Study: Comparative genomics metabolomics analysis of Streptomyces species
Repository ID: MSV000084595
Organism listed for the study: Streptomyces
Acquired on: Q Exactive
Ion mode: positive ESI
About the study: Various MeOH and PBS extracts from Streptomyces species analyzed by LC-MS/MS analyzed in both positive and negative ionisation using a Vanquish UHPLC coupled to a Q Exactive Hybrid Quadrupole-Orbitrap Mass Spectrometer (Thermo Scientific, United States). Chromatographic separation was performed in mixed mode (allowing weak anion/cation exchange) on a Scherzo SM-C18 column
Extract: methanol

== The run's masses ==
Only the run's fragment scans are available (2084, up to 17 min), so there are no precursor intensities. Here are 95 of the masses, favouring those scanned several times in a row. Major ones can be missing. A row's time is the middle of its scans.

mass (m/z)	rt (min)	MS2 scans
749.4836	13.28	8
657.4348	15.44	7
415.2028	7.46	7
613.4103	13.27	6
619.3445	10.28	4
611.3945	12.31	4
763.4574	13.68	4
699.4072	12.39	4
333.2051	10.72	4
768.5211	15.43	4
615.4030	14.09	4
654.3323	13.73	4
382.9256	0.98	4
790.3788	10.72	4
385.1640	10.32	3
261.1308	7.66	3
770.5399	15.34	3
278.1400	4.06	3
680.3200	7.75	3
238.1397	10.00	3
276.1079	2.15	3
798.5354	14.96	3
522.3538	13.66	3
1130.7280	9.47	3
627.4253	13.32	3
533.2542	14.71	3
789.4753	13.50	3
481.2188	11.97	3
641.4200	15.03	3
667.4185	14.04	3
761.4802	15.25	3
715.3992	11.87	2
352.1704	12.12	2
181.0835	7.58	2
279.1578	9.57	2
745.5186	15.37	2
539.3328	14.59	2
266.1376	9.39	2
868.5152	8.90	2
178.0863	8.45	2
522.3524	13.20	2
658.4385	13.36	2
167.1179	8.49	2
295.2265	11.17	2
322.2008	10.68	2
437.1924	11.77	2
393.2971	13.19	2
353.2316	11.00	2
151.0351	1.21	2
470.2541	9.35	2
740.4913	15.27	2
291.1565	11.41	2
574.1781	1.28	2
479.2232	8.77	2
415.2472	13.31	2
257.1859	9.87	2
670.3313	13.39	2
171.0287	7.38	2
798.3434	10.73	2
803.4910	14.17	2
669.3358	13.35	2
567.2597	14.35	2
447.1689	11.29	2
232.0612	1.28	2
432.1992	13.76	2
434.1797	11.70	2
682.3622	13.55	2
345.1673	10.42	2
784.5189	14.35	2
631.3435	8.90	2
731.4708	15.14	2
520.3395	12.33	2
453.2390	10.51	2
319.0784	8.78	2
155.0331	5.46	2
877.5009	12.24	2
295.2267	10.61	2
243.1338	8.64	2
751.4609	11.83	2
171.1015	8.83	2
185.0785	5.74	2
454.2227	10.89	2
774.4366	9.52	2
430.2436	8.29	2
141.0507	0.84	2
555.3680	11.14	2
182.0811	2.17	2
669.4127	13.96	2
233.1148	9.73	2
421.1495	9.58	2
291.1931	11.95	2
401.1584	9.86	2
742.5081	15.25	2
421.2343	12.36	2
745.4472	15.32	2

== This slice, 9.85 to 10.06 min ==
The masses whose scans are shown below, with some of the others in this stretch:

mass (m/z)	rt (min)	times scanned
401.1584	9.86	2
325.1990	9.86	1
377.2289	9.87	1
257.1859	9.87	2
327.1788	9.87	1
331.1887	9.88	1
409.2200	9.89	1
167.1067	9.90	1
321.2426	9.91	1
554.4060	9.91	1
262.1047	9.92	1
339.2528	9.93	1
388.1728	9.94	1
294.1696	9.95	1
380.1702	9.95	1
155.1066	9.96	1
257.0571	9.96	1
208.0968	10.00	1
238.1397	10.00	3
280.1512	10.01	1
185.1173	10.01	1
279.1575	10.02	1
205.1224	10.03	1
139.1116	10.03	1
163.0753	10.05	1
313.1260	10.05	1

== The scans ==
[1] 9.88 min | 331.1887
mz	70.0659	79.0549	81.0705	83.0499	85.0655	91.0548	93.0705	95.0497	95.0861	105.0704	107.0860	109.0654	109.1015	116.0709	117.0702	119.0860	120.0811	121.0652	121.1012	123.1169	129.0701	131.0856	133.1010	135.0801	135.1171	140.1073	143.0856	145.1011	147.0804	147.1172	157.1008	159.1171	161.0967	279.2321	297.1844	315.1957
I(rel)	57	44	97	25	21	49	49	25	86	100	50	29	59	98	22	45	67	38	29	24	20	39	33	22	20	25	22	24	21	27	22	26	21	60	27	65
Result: Low-mass fragments fit 159.1171 C12H15+, 147.1172 C11H15+, 147.0804 C10H11O+, 145.1011 C11H13+, 143.0856 C11H11+, 140.1073 C8H14NO+, 135.1171 C10H15+, 133.1010 C10H13+, 131.0856 C10H11+, 129.0701 C10H9+, 123.1169 C9H15+, 121.1012 C9H13+, 121.0652 C8H9O+, 120.0811 C8H10N+, 119.0860 C9H11+, 117.0702 C9H9+, 116.0709 C5H10NO2+, 109.1015 C8H13+, 109.0654 C7H9O+, 107.0860 C8H11+, 105.0704 C8H9+, 95.0861 C7H11+, 95.0497 C6H7O+, 93.0705 C7H9+, 91.0548 C7H7+, 85.0655 C5H9O+, 81.0705 C6H9+, 79.0549 C6H7+. Commonly read as 120.0811 (phenylalanine immonium), 91.0548 (benzyl or tropylium), though other structures fit.

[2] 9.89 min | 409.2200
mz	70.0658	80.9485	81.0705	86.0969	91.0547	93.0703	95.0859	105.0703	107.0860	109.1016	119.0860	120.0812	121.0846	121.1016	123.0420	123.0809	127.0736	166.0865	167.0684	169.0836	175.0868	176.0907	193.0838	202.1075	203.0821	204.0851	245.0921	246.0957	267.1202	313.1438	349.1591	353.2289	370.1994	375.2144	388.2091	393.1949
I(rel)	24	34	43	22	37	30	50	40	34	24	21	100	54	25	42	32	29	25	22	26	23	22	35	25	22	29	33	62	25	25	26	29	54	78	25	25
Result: Low-mass fragments fit 123.0809 C8H11O+, 121.1016 C9H13+, 120.0812 C8H10N+, 119.0860 C9H11+, 109.1016 C8H13+, 107.0860 C8H11+, 105.0703 C8H9+, 95.0859 C7H11+, 93.0703 C7H9+, 91.0547 C7H7+, 86.0969 C5H12N+, 81.0705 C6H9+, 70.0658 C4H8N+. Commonly read as 120.0812 (phenylalanine immonium), 91.0547 (benzyl or tropylium), 86.0969 (leucine or isoleucine immonium), though other structures fit.

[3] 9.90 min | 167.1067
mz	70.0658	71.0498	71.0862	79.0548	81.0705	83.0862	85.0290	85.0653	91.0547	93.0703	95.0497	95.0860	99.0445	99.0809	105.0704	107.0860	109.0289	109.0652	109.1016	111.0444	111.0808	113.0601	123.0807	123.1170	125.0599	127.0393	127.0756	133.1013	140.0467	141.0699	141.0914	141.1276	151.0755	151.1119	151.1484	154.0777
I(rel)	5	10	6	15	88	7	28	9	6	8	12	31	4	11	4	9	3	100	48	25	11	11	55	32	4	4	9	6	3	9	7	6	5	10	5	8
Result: C10H15O2+; most likely C10H14O2 as [M+H]+. No structure assigned. Confidence 0.75.
Annotated peaks:
  m/z 71.0498 C4H7O+ (loss of C6H8O)
  m/z 71.0862 C5H11+ (loss of C5H4O2)
  m/z 79.0548 C6H7+ (loss of C4H8O2)
  m/z 81.0705 C6H9+ (loss of C4H6O2)
  m/z 83.0862 C6H11+ (loss of C4H4O2)
  m/z 85.0290 C4H5O2+ (loss of C6H10)
  m/z 85.0653 C5H9O+ (loss of C5H6O)
  m/z 91.0547 C7H7+ (loss of C3H8O2)
  m/z 93.0703 C7H9+ (loss of C3H6O2)
  m/z 95.0497 C6H7O+ (loss of C4H8O)
  m/z 95.0860 C7H11+ (loss of C3H4O2)
  m/z 99.0809 C6H11O+ (loss of C4H4O)
  m/z 107.0860 C8H11+ (loss of C2H4O2)
  m/z 109.0652 C7H9O+ (loss of C3H6O)
  m/z 109.1016 C8H13+ (loss of C2H2O2)
  m/z 111.0444 C6H7O2+ (loss of C4H8)
  m/z 111.0808 C7H11O+ (loss of C3H4O)
  m/z 113.0601 C6H9O2+ (loss of C4H6)
  m/z 123.0807 C8H11O+ (loss of C2H4O)
  m/z 123.1170 C9H15+ (loss of CO2)
  m/z 127.0756 C7H11O2+ (loss of C3H4)
  m/z 141.0914 C8H13O2+ (loss of C2H2)
  m/z 151.0755 C9H11O2+ (loss of CH4)

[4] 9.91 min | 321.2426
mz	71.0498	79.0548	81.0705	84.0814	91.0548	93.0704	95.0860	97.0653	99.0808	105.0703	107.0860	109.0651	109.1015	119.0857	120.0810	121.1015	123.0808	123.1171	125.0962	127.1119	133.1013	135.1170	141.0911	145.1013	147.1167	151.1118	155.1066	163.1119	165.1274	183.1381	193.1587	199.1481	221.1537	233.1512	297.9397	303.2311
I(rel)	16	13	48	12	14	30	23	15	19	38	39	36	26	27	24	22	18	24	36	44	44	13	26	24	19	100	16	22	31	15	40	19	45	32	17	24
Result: Low-mass fragments fit 165.1274 C11H17O+, 163.1119 C11H15O+, 155.1066 C9H15O2+, 151.1118 C10H15O+, 147.1167 C11H15+, 145.1013 C11H13+, 141.0911 C8H13O2+, 135.1170 C10H15+, 133.1013 C10H13+, 127.1119 C8H15O+, 125.0962 C8H13O+, 123.1171 C9H15+, 123.0808 C8H11O+, 121.1015 C9H13+, 120.0810 C8H10N+, 119.0857 C9H11+, 109.1015 C8H13+, 109.0651 C7H9O+, 107.0860 C8H11+, 105.0703 C8H9+, 99.0808 C6H11O+, 97.0653 C6H9O+, 95.0860 C7H11+, 93.0704 C7H9+, 91.0548 C7H7+, 84.0814 C5H10N+, 81.0705 C6H9+, 79.0548 C6H7+, 71.0498 C4H7O+. Commonly read as 120.0810 (phenylalanine immonium), though other structures fit.

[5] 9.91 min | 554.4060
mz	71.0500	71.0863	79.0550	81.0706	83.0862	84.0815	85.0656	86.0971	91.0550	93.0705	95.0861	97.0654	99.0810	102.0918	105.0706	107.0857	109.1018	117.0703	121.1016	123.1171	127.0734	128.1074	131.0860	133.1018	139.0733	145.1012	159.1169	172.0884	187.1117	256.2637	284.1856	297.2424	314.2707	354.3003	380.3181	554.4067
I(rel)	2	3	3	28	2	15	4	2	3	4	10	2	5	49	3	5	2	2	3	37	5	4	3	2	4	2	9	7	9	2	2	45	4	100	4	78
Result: Formula candidates: C31H56NO7+ 0.62. Assuming C31H56NO7+: peaks explained: 380.3181 C23H42NO3+, 354.3003 C21H40NO3+, 314.2707 C18H36NO3+, 297.2424 C18H33O3+, 187.1117 C13H15O+, 159.1169 C12H15+, 123.1171 C9H15+, 107.0857 C8H11+, 102.0918 C5H12NO+, 99.0810 C6H11O+, 95.0861 C7H11+, 84.0815 C5H10N+, 81.0706 C6H9+.

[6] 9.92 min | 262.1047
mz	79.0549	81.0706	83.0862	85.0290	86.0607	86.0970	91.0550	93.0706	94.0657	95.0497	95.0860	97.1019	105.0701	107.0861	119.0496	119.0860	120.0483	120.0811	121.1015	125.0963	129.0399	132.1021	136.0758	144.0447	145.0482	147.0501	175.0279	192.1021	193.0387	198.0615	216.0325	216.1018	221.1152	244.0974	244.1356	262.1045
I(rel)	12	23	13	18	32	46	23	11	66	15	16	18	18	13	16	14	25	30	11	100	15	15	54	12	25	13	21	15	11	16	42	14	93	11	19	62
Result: Tentative composition C12H17NNaO4+. Another ion of the same compound would help confirm this. Confidence 0.65.
Annotated peaks:
  m/z 79.0549 C6H7+
  m/z 81.0706 C6H9+
  m/z 83.0862 C6H11+
  m/z 85.0290 C4H5O2+
  m/z 86.0607 C4H8NO+
  m/z 86.0970 C5H12N+
  m/z 91.0550 C7H7+
  m/z 93.0706 C7H9+
  m/z 94.0657 C6H8N+
  m/z 95.0497 C6H7O+
  m/z 95.0860 C7H11+
  m/z 97.1019 C7H13+
  m/z 105.0701 C8H9+
  m/z 107.0861 C8H11+
  m/z 119.0496 C8H7O+
  m/z 119.0860 C9H11+
  m/z 120.0811 C8H10N+
  m/z 121.1015 C9H13+
  m/z 125.0963 C8H13O+
  m/z 132.1021 C6H14NO2+
  m/z 136.0758 C8H10NO+
  m/z 144.0447 C9H6NO+
  m/z 145.0482 C4H10NaO4+
  m/z 192.1021 C11H14NO2+ (loss of CH3NaO2)
  m/z 262.1045 C12H17NNaO4+ (precursor)

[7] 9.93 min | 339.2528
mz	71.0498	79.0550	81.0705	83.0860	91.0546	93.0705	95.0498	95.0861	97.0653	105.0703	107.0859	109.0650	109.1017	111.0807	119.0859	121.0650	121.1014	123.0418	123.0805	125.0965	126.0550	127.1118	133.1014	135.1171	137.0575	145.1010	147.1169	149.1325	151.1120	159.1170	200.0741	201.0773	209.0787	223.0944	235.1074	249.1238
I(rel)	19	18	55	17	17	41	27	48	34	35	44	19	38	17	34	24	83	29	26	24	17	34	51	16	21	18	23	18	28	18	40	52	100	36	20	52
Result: C20H35O4+; most likely C20H34O4 as [M+H]+. No structure assigned. Confidence 0.90.
Annotated peaks:
  m/z 71.0498 C4H7O+
  m/z 79.0550 C6H7+
  m/z 81.0705 C6H9+
  m/z 83.0860 C6H11+
  m/z 91.0546 C7H7+
  m/z 93.0705 C7H9+
  m/z 95.0498 C6H7O+
  m/z 95.0861 C7H11+
  m/z 97.0653 C6H9O+
  m/z 105.0703 C8H9+
  m/z 107.0859 C8H11+
  m/z 109.0650 C7H9O+
  m/z 109.1017 C8H13+
  m/z 111.0807 C7H11O+
  m/z 119.0859 C9H11+
  m/z 121.0650 C8H9O+
  m/z 121.1014 C9H13+
  m/z 123.0805 C8H11O+
  m/z 125.0965 C8H13O+
  m/z 127.1118 C8H15O+
  m/z 133.1014 C10H13+
  m/z 135.1171 C10H15+
  m/z 145.1010 C11H13+
  m/z 147.1169 C11H15+
  m/z 149.1325 C11H17+
  m/z 151.1120 C10H15O+
  m/z 159.1170 C12H15+

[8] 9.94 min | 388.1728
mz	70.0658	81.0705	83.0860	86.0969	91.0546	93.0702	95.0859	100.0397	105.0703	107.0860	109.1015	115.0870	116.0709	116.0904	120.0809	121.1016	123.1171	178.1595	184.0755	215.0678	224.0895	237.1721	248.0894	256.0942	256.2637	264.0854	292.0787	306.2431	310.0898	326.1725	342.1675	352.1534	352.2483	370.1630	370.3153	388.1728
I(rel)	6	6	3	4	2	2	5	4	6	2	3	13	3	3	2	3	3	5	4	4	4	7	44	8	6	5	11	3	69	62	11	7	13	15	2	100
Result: C19H27NNaO6+; most likely C19H27NO6 as [M+Na]+. No structure assigned. Confidence 0.93.
Chance of each structure for C19H27NO6 [M+Na]+:
  Harzianic acid, CCCC=CC=CC(O)=C1C(=O)C(CC(O)(C(=O)O)C(C)C)N(C)C1=O 44%
  CCCC=CC=CC(O)=C1C(=O)NC(CC(O)(C(=O)O)C(C)CC)C1=O (in silico) 3%
  none of these 53%
Annotated peaks:
  m/z 70.0658 C4H8N+
  m/z 81.0705 C6H9+
  m/z 86.0969 C5H12N+
  m/z 95.0859 C7H11+
  m/z 100.0397 C4H6NO2+
  m/z 105.0703 C8H9+
  m/z 109.1015 C8H13+
  m/z 123.1171 C9H15+
  m/z 178.1595 C12H20N+
  m/z 184.0755 C12H10NO+
  m/z 215.0678 C11H12NaO3+
  m/z 224.0895 C9H15NNaO4+
  m/z 248.0894 C11H15NNaO4+
  m/z 256.0942 C13H15NNaO3+
  m/z 264.0854 C11H15NNaO5+
  m/z 326.1725 C18H25NNaO3+ (loss of CH2O3)
  m/z 342.1675 C18H25NNaO4+ (loss of CH2O2)
  m/z 370.1630 C19H25NNaO5+ (loss of H2O)
  m/z 388.1728 C19H27NNaO6+ (precursor)

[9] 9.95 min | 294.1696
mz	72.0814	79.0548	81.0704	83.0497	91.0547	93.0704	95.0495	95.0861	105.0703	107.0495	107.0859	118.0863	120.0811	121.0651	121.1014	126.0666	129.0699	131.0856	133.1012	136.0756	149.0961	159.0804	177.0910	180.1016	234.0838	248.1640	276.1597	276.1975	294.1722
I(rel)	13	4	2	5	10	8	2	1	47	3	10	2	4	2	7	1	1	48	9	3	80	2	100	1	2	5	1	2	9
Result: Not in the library, but it fragments like C-7-methyl substituted CFA-Ile (CCC(C)C(NC(=O)C1=CC(C)CC2C(=O)CCC12)C(=O)O) offset by -14.0157 = -CH2. Ion C16H24NO4+, neutral C16H23NO4. Most simply one CH2 fewer (demethylated form or lower homolog), position undetermined.
Annotated peaks:
  m/z 72.0814 C4H10N+
  m/z 79.0548 C6H7+
  m/z 81.0704 C6H9+
  m/z 83.0497 C5H7O+
  m/z 91.0547 C7H7+
  m/z 93.0704 C7H9+
  m/z 95.0495 C6H7O+
  m/z 105.0703 C8H9+
  m/z 107.0495 C7H7O+
  m/z 107.0859 C8H11+
  m/z 118.0863 C5H12NO2+
  m/z 121.0651 C8H9O+
  m/z 121.1014 C9H13+
  m/z 129.0699 C10H9+
  m/z 131.0856 C10H11+
  m/z 133.1012 C10H13+
  m/z 149.0961 C10H13O+
  m/z 159.0804 C11H11O+
  m/z 177.0910 C11H13O2+
  m/z 276.1597 C16H22NO3+ (loss of H2O)
  m/z 294.1722 C16H24NO4+ (precursor)

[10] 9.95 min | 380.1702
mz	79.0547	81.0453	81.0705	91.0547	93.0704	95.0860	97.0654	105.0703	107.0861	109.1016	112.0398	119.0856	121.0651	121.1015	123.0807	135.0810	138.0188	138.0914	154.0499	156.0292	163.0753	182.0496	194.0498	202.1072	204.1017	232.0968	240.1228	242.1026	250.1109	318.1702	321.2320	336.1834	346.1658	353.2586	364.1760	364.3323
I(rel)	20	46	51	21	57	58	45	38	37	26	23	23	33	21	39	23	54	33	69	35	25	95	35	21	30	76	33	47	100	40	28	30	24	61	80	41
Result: Ion formula C19H26NO7+; adduct and structure open. Confidence 0.99.
Annotated peaks:
  m/z 79.0547 C6H7+
  m/z 81.0705 C6H9+
  m/z 91.0547 C7H7+
  m/z 93.0704 C7H9+
  m/z 95.0860 C7H11+
  m/z 97.0654 C6H9O+
  m/z 105.0703 C8H9+
  m/z 107.0861 C8H11+
  m/z 109.1016 C8H13+
  m/z 112.0398 C5H6NO2+
  m/z 119.0856 C9H11+
  m/z 121.0651 C8H9O+
  m/z 121.1015 C9H13+
  m/z 123.0807 C8H11O+
  m/z 135.0810 C9H11O+
  m/z 138.0188 C6H4NO3+
  m/z 138.0914 C8H12NO+
  m/z 154.0499 C7H8NO3+
  m/z 156.0292 C6H6NO4+
  m/z 163.0753 C10H11O2+
  m/z 202.1072 C9H16NO4+
  m/z 204.1017 C12H14NO2+
  m/z 232.0968 C13H14NO3+
  m/z 240.1228 C12H18NO4+
  m/z 242.1026 C11H16NO5+
  m/z 318.1702 C18H24NO4+ (loss of CH2O3)

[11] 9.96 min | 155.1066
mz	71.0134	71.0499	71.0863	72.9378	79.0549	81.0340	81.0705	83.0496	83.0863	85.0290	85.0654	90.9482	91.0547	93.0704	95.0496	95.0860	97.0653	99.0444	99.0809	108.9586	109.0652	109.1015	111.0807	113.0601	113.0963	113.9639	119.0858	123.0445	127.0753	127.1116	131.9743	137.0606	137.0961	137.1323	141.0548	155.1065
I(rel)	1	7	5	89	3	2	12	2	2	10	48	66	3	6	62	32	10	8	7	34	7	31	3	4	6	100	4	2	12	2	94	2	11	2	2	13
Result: C9H15O2+; most likely C9H14O2 as [M+H]+. No structure assigned. Much of the strong signal is not assigned to this ion.

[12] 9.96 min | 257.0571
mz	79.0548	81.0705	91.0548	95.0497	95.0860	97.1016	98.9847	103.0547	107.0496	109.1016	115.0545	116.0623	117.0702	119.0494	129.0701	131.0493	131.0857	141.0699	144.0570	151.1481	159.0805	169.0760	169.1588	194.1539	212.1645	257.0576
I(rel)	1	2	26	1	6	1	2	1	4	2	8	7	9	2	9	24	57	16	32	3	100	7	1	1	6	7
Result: Tentative composition C11H14O5P+. Confidence 0.61.
Annotated peaks:
  m/z 91.0548 C7H7+
  m/z 95.0860 C7H11+
  m/z 115.0545 C9H7+
  m/z 117.0702 C9H9+
  m/z 129.0701 C10H9+
  m/z 131.0493 C9H7O+
  m/z 131.0857 C10H11+
  m/z 141.0699 C11H9+
  m/z 144.0570 C10H8O+•
  m/z 159.0805 C11H11O+ (loss of H3PO4)
  m/z 257.0576 C11H14O5P+ (precursor)

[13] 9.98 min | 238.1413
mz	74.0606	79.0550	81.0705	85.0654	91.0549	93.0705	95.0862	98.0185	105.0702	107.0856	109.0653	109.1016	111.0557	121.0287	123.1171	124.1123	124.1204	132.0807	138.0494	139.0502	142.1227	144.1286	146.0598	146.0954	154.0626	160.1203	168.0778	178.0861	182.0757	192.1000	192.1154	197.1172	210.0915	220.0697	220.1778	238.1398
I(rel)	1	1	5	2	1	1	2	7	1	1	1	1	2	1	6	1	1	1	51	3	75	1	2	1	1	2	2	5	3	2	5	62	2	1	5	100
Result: Low-mass fragments fit 142.1227 C8H16NO+, 123.1171 C9H15+, 81.0705 C6H9+.

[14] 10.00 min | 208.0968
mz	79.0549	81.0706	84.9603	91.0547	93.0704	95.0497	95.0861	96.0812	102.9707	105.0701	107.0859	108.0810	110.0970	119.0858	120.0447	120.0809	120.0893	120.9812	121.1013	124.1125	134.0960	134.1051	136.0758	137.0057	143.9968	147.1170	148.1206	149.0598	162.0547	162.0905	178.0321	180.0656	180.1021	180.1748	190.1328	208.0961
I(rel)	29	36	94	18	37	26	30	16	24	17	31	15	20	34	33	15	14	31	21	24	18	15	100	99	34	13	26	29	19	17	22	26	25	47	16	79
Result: Ion formula C11H14NO3+; adduct and structure open. Confidence 1.00.
Annotated peaks:
  m/z 79.0549 C6H7+
  m/z 81.0706 C6H9+
  m/z 91.0547 C7H7+
  m/z 93.0704 C7H9+
  m/z 95.0497 C6H7O+
  m/z 95.0861 C7H11+
  m/z 96.0812 C6H10N+
  m/z 105.0701 C8H9+
  m/z 107.0859 C8H11+
  m/z 108.0810 C7H10N+
  m/z 110.0970 C7H12N+ (loss of C4H2O3)
  m/z 119.0858 C9H11+ (loss of C2H3NO3)
  m/z 120.0447 C7H6NO+ (loss of C4H8O2)
  m/z 120.0809 C8H10N+ (loss of C3H4O3)
  m/z 121.1013 C9H13+ (loss of C2HNO3)
  m/z 124.1125 C8H14N+ (loss of C3O3)
  m/z 134.0960 C9H12N+ (loss of C2H2O3)
  m/z 136.0758 C8H10NO+ (loss of C3H4O2)
  m/z 149.0598 C9H9O2+ (loss of C2H5NO)
  m/z 162.0547 C9H8NO2+ (loss of C2H6O)
  m/z 180.0656 C9H10NO3+ (loss of C2H4)
  m/z 180.1021 C10H14NO2+ (loss of CO)
  m/z 208.0961 C11H14NO3+ (precursor)

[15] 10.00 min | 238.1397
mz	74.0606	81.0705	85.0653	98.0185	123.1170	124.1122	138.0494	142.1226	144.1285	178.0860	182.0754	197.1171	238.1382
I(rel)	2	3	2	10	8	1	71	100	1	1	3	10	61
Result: Low-mass fragments fit 142.1226 C8H16NO+, 123.1170 C9H15+.

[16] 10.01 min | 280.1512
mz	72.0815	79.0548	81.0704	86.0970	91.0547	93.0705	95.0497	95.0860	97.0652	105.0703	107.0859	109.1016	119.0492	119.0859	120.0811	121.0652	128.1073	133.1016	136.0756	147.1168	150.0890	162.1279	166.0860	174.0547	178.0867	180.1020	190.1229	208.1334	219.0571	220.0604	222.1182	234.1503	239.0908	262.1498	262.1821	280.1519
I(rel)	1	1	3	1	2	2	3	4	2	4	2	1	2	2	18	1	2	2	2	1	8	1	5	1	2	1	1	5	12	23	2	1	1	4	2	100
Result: Low-mass fragments fit 128.1073 C7H14NO+, 109.1016 C8H13+, 107.0859 C8H11+, 97.0652 C6H9O+, 95.0860 C7H11+, 95.0497 C6H7O+, 93.0705 C7H9+, 86.0970 C5H12N+, 81.0704 C6H9+, 79.0548 C6H7+.

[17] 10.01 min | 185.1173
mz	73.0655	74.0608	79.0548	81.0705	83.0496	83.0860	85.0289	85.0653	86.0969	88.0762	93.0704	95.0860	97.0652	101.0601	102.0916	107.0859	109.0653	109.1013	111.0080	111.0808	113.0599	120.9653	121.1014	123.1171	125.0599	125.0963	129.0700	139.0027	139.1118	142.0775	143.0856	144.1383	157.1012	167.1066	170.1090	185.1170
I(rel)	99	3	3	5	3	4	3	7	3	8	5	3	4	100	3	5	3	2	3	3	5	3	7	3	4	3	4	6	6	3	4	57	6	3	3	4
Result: Ion formula C10H17O3+; adduct and structure open. Confidence 1.00.
Annotated peaks:
  m/z 73.0655 C4H9O+
  m/z 81.0705 C6H9+
  m/z 85.0653 C5H9O+
  m/z 93.0704 C7H9+ (loss of C3H8O3)
  m/z 101.0601 C5H9O2+ (loss of C5H8O)
  m/z 107.0859 C8H11+ (loss of C2H6O3)
  m/z 113.0599 C6H9O2+ (loss of C4H8O)
  m/z 121.1014 C9H13+ (loss of CH2O2 + H2O)
  m/z 139.1118 C9H15O+ (loss of CH2O2)
  m/z 185.1170 C10H17O3+ (precursor)

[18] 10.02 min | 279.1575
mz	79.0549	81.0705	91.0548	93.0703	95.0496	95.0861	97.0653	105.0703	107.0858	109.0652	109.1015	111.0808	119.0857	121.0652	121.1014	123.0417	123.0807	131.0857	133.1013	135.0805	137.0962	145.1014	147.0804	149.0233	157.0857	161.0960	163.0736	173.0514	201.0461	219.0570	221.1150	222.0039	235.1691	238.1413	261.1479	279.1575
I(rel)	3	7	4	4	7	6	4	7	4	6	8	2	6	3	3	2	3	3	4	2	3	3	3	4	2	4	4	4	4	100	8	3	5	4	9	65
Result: C14H24NaO4+; most likely C14H24O4 as [M+Na]+. No structure assigned.

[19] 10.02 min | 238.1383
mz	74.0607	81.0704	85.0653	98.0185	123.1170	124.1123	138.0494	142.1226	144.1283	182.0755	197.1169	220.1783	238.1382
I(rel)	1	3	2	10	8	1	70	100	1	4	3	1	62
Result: Low-mass fragments fit 123.1170 C9H15+.

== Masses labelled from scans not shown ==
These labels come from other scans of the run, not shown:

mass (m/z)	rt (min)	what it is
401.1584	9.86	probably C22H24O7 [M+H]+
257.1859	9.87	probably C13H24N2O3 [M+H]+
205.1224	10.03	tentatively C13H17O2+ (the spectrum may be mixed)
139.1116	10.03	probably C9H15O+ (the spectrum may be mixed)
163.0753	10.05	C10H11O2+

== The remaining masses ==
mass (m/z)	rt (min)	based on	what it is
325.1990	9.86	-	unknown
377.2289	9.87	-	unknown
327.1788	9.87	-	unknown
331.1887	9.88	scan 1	unknown
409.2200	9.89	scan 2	unknown
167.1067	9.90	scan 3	probably C10H14O2 [M+H]+
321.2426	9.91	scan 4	unknown
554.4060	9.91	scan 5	unknown
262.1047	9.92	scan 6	tentatively C12H17NNaO4+
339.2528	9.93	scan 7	probably C20H34O4 [M+H]+
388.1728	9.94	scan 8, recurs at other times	probably C19H27NO6 [M+Na]+ (perhaps background, or a peak's tail)
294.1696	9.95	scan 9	C16H24NO4+
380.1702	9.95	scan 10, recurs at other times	C19H26NO7+ (perhaps background, or a peak's tail)
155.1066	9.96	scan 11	probably C9H14O2 [M+H]+ (the spectrum may be mixed)
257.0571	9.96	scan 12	tentatively C11H14O5P+
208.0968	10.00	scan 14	C11H14NO3+
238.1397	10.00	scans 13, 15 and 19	unknown
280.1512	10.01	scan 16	unknown
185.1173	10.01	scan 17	C10H17O3+
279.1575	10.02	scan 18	probably C14H24O4 [M+Na]+
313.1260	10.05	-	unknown